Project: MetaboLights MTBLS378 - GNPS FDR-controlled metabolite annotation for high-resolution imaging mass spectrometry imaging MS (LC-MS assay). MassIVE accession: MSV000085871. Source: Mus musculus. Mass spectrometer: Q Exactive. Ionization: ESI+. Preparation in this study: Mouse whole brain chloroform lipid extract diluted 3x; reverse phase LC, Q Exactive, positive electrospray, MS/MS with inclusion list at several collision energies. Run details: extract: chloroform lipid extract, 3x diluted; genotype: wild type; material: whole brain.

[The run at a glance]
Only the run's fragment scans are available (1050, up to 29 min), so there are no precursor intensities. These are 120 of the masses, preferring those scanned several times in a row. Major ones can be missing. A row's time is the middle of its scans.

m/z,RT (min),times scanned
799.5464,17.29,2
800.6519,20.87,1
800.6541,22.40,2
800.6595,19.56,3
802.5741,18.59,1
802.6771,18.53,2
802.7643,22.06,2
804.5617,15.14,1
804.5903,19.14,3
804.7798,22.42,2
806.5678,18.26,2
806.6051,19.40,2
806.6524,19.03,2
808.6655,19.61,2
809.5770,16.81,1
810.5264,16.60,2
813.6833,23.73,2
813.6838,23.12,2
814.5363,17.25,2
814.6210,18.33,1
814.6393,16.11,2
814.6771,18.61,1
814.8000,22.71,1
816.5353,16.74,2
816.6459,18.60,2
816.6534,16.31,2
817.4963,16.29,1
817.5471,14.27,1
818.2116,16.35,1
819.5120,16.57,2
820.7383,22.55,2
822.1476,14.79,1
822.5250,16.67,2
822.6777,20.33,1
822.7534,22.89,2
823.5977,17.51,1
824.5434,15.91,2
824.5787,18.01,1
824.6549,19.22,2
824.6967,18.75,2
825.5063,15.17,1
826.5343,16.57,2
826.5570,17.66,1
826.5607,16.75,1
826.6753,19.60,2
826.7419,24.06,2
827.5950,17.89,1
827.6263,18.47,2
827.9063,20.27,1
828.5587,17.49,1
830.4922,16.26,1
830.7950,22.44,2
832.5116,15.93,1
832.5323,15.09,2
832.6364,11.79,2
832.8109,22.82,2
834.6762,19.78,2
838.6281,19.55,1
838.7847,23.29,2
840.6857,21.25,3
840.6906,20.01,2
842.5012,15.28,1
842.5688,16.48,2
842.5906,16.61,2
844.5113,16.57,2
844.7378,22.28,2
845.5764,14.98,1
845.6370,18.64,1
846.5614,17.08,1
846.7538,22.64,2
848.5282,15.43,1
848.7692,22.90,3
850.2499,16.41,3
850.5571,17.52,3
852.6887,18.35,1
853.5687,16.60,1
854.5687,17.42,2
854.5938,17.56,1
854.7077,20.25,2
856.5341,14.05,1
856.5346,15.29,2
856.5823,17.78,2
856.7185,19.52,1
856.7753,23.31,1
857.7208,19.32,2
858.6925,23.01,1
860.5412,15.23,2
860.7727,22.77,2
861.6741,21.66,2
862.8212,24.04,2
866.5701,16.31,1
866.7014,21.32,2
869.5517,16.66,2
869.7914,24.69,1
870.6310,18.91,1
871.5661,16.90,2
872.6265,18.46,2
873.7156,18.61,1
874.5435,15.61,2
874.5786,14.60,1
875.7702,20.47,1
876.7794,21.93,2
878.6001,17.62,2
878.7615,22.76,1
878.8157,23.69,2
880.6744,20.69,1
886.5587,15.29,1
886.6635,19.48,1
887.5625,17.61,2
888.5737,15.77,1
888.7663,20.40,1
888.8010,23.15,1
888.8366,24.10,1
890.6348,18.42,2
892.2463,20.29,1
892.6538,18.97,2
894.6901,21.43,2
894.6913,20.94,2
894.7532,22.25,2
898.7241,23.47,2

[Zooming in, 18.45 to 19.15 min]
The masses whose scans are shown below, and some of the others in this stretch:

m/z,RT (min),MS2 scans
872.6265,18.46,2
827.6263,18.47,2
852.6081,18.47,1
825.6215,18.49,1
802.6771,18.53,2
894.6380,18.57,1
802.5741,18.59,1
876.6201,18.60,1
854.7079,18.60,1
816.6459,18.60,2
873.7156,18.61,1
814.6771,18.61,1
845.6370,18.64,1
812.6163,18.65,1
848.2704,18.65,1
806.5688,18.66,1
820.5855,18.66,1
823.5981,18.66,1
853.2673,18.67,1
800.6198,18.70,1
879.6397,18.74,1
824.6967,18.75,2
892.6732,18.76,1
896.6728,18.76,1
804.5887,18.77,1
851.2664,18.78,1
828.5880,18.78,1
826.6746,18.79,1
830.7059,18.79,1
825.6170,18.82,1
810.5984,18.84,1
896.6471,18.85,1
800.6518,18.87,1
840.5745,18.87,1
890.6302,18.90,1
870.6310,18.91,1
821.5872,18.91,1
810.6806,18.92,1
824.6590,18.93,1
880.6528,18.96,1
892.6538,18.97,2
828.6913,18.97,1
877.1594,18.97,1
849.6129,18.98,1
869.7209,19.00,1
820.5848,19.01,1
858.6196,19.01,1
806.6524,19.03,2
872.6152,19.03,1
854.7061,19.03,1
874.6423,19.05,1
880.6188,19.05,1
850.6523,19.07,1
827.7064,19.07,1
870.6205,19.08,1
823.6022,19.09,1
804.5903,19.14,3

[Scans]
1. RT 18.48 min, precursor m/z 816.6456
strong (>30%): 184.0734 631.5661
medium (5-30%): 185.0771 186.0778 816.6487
[M+H]+ of PC 38:1, C46H90NO8P (rule-based lipid annotation).
Peak formulas, by exact mass:
  631.5661 C41H75O4+
  816.6487 C46H91NO8P+ (precursor)

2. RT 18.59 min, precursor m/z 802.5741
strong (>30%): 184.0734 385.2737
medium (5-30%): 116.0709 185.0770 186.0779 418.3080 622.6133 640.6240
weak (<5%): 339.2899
Tentative composition C47H81NO7P+. Class: Glycerophospholipids.
Peak formulas, by exact mass:
  116.0709 C5H10NO2+
  385.2737 C25H37O3+
  418.3080 C22H45NO4P+

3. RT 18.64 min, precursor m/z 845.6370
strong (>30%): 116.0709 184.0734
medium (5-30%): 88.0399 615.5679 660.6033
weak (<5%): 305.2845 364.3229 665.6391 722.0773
Probably PC 38:3;O, C46H86NO9P, as [M+NH4]+.
Peak formulas, by exact mass:
  88.0399 C3H6NO2+
  116.0709 C5H10NO2+
  615.5679 C36H75N2O5+
  660.6033 C39H83NO4P+

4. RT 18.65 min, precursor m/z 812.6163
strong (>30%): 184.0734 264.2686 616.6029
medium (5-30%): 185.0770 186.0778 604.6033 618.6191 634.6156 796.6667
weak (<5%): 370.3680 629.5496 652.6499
[M+H]+ of PC 38:3, C46H86NO8P (rule-based lipid annotation).
Peak formulas, by exact mass:
  264.2686 C18H34N+
  370.3680 C23H48NO2+
  604.6033 C40H78NO2+
  616.6029 C41H78NO2+
  618.6191 C41H80NO2+
  629.5496 C41H73O4+

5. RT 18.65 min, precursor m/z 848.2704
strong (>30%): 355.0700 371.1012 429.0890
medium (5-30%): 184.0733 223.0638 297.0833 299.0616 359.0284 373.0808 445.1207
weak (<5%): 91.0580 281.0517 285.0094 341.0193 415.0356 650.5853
Likely siloxane background ion.

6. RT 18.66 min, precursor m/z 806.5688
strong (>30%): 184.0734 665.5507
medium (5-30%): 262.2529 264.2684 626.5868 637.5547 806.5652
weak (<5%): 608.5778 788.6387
The ion is C46H81NO8P+. Class: Glycerophospholipids.
Peak formulas, by exact mass:
  262.2529 C18H32N+
  264.2684 C18H34N+
  626.5868 C42H76NO2+
  637.5547 C43H73O3+
  665.5507 C44H73O4+
  806.5652 C46H81NO8P+ (precursor)

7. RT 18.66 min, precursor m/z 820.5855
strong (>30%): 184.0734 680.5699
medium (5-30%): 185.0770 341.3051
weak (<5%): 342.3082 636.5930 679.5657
Precursor ion composition C47H83NO8P+; no structure assigned.
Peak formulas, by exact mass:
  341.3051 C21H41O3+
  636.5930 C40H78NO4+
  679.5657 C45H75O4+

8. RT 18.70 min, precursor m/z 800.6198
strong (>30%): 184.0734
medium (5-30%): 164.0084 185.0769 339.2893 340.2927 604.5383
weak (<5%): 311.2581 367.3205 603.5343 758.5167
Tentative composition C45H87NO8P+.
Peak formulas, by exact mass:
  339.2893 C21H39O3+

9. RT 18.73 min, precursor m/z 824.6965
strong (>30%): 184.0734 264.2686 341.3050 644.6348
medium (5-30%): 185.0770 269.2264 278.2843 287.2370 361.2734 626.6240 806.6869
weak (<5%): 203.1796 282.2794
hexosylceramide; HexCer 18:1;O2/25:1; C49H93NO8; [M+H]+.
Peak formulas, by exact mass:
  203.1796 C15H23+
  264.2686 C18H34N+
  269.2264 C20H29+
  278.2843 C19H36N+
  282.2794 C18H36NO+
  287.2370 C20H31O+
  341.3050 C21H41O3+
  361.2734 C23H37O3+
  626.6240 C43H80NO+
  644.6348 C43H82NO2+
  806.6869 C49H92NO7+ (H2O lost)

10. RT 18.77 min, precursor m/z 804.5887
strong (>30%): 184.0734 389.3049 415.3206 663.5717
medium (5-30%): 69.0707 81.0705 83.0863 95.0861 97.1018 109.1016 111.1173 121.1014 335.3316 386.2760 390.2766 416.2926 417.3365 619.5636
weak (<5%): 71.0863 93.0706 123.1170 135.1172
The ion is C47H83NO7P+. Class: Glycerophospholipids.
Peak formulas, by exact mass:
  69.0707 C5H9+
  71.0863 C5H11+
  81.0705 C6H9+
  83.0863 C6H11+
  93.0706 C7H9+
  95.0861 C7H11+
  97.1018 C7H13+
  109.1016 C8H13+
  111.1173 C8H15+
  121.1014 C9H13+
  123.1170 C9H15+
  135.1172 C10H15+
  335.3316 C23H43O+
  389.3049 C25H41O3+
  390.2766 C20H41NO4P+
  415.3206 C27H43O3+
  416.2926 C22H43NO4P+
  417.3365 C27H45O3+
  619.5636 C40H75O4+
  663.5717 C45H75O3+

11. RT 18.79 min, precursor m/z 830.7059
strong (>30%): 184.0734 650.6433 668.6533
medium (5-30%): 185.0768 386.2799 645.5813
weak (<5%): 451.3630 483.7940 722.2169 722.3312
Neutral losses: C6H10O5 to 668.6533, C6H12O6 to 650.6433.

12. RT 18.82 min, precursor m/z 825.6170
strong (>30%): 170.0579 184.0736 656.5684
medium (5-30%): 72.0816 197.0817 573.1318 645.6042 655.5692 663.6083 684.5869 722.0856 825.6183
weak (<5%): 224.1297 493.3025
Tentative composition C47H87NO8P+. What was isolated is the M+1 isotope of that ion.

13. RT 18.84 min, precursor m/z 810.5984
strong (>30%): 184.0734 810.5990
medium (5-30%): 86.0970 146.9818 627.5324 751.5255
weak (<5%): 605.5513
The ion is C44H86NNaO8P+. Class: Glycerophospholipids.
Peak formulas, by exact mass:
  86.0970 C5H12N+
  146.9818 C2H5NaO4P+
  751.5255 C41H77NaO8P+ (C3H9N lost)
  810.5990 C44H86NNaO8P+ (precursor)

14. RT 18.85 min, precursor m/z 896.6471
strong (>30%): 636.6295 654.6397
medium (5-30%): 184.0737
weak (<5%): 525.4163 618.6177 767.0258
Tentatively the lipid SHexCer 41:0;O3 (C47H93NO12S, [M+H]+).
Peak formulas, by exact mass:
  636.6295 C41H82NO3+
  654.6397 C41H84NO4+

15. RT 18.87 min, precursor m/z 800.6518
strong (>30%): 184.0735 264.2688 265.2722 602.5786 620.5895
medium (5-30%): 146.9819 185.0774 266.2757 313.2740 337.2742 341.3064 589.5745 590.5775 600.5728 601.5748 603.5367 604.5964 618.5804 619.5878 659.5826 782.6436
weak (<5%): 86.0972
Probably PC O-38:2, C46H90NO7P, as [M+H]+.
Peak formulas, by exact mass:
  86.0972 C5H12N+
  264.2688 C18H34N+
  313.2740 C19H37O3+
  337.2742 C21H37O3+
  618.5804 C40H76NO3+
  782.6436 C46H89NO6P+ (H2O lost)

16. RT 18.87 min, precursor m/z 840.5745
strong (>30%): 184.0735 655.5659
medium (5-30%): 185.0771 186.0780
[M+H]+ of PS 40:4, C46H82NO10P.
Peak formulas, by exact mass:
  655.5659 C43H75O4+

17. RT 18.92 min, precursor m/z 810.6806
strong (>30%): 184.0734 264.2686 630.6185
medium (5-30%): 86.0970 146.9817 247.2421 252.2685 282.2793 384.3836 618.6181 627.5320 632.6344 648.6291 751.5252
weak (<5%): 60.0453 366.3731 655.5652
hexosylceramide; HexCer 18:1;O2/24:1; C48H91NO8; [M+H]+. Double-bond positions are not determined.
Peak formulas, by exact mass:
  247.2421 C18H31+
  252.2685 C17H34N+
  264.2686 C18H34N+
  282.2793 C18H36NO+
  384.3836 C24H50NO2+
  618.6181 C41H80NO2+
  630.6185 C42H80NO2+
  632.6344 C42H82NO2+
  648.6291 C42H82NO3+

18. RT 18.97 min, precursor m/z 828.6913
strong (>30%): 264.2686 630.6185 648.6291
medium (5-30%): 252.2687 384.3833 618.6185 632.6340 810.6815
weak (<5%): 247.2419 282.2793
C48H94NO9+; most likely C48H93NO9 as [M+H]+. No structure assigned. Class: Sphingolipids.
Peak formulas, by exact mass:
  252.2687 C17H34N+
  264.2686 C18H34N+
  282.2793 C18H36NO+
  384.3833 C24H50NO2+
  618.6185 C41H80NO2+
  630.6185 C42H80NO2+
  632.6340 C42H82NO2+
  648.6291 C42H82NO3+
  810.6815 C48H92NO8+ (H2O lost)

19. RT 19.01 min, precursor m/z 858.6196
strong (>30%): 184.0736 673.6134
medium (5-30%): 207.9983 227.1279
Fragments are those of a phosphatidylserine. Mass fits PS 41:2, C47H88NO10P, as [M+H]+.
Peak formulas, by exact mass:
  227.1279 C12H19O4+
  673.6134 C44H81O4+

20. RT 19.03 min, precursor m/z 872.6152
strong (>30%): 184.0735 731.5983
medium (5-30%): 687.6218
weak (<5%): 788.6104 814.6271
Tentative composition C51H87NO8P+. Class: Glycerophospholipids.
Peak formulas, by exact mass:
  731.5983 C49H79O4+

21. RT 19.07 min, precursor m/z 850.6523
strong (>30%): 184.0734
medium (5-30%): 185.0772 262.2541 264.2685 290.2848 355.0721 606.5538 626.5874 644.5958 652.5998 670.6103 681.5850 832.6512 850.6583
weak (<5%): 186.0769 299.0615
Tentative composition C46H93NO10P+.
Peak formulas, by exact mass:
  264.2685 C18H34N+
  290.2848 C20H36N+
  850.6583 C46H93NO10P+ (precursor)
Candidates, with the chance of each:
  CCCCCCCCCCCCCCCCCC(=O)OCC(COP(=O)(O)OCCNCCOCCOC)OC(=O)CCCCCCCCCCCCCCCCC as [M+H]+ 22%
  CCCCCCCCCCCCCCCCCC(=O)OCC(COP(=O)(O)OCC(O)COC[N+](C)(C)C)OC(=O)CCCCCCCCCCCCCCCCC as [M]+ 4%
  none of these 74%

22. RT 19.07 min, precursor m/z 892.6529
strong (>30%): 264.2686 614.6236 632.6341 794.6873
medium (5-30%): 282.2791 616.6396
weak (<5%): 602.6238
C48H94NO11S+; most likely C48H93NO11S as [M+H]+. No structure assigned. Class: Sphingolipids.
Peak formulas, by exact mass:
  264.2686 C18H34N+
  282.2791 C18H36NO+
  602.6238 C41H80NO+
  614.6236 C42H80NO+
  616.6396 C42H82NO+
  632.6341 C42H82NO2+
  794.6873 C48H92NO7+ (H2O4S lost)

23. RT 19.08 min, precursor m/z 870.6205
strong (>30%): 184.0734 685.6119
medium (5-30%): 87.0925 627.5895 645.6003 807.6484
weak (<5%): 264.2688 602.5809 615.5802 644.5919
Fragments are those of a phosphatidylserine. Mass fits PS 42:3, C48H88NO10P, as [M+H]+. Only the total of carbons and double bonds is known.
Peak formulas, by exact mass:
  627.5895 C39H79O5+
  645.6003 C39H81O6+
  685.6119 C45H81O4+

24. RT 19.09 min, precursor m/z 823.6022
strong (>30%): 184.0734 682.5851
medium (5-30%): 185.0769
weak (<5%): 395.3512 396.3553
Tentative composition C47H85NO8P+. What was isolated is the M+1 isotope of that ion.

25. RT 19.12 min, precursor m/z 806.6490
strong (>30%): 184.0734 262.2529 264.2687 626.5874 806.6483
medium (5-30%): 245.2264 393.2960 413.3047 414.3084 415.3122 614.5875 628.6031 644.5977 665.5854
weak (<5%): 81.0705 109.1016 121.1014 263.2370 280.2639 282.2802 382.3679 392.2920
Neutral losses: C6H10O5 to 644.5977, C6H12O6 to 626.5874.

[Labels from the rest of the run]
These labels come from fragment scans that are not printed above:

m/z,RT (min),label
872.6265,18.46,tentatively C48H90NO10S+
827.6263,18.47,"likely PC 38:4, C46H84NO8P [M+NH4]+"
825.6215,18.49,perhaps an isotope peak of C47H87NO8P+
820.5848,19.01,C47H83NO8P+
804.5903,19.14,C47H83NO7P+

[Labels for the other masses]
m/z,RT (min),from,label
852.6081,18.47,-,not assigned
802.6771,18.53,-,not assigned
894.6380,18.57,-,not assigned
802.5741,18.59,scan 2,tentatively C47H81NO7P+
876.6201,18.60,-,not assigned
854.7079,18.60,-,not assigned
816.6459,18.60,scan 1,"PC 38:1, C46H90NO8P [M+H]+"
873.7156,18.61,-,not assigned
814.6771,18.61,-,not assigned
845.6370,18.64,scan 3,"likely PC 38:3;O, C46H86NO9P [M+NH4]+"
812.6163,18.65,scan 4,"PC 38:3, C46H86NO8P [M+H]+"
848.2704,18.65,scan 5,probably a siloxane background ion
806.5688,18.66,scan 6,C46H81NO8P+
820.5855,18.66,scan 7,C47H83NO8P+
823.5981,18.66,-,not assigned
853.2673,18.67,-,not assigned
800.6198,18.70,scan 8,tentatively C45H87NO8P+
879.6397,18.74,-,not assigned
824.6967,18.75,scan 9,"HexCer 18:1;O2/25:1, C49H93NO8 [M+H]+"
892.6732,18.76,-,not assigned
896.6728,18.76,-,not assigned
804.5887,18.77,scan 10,C47H83NO7P+
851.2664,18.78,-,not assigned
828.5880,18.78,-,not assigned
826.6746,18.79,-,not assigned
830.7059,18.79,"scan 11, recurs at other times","not assigned (perhaps background, or a peak's tail)"
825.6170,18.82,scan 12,perhaps an isotope peak of C47H87NO8P+
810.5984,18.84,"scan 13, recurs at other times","C44H86NNaO8P+ (perhaps background, or a peak's tail)"
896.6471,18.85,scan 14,"tentatively SHexCer 41:0;O3, C47H93NO12S [M+H]+"
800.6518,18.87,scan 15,"likely PC O-38:2, C46H90NO7P [M+H]+"
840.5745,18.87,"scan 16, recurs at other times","PS 40:4, C46H82NO10P [M+H]+ (perhaps background, or a peak's tail)"
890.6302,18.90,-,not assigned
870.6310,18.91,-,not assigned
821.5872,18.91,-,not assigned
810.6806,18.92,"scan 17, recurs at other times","HexCer 18:1;O2/24:1, C48H91NO8 [M+H]+ (perhaps background, or a peak's tail)"
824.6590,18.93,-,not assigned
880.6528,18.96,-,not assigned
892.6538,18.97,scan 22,probably C48H93NO11S [M+H]+
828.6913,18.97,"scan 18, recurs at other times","probably C48H93NO9 [M+H]+ (perhaps background, or a peak's tail)"
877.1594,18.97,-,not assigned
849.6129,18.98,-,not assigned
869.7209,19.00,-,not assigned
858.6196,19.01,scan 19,"PS 41:2, C47H88NO10P [M+H]+"
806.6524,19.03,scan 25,not assigned
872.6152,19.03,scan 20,tentatively C51H87NO8P+
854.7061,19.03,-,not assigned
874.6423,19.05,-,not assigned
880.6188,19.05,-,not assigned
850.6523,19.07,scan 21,tentatively C46H93NO10P+
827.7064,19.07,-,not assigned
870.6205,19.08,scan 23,"PS 42:3, C48H88NO10P [M+H]+"
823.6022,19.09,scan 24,perhaps an isotope peak of C47H85NO8P+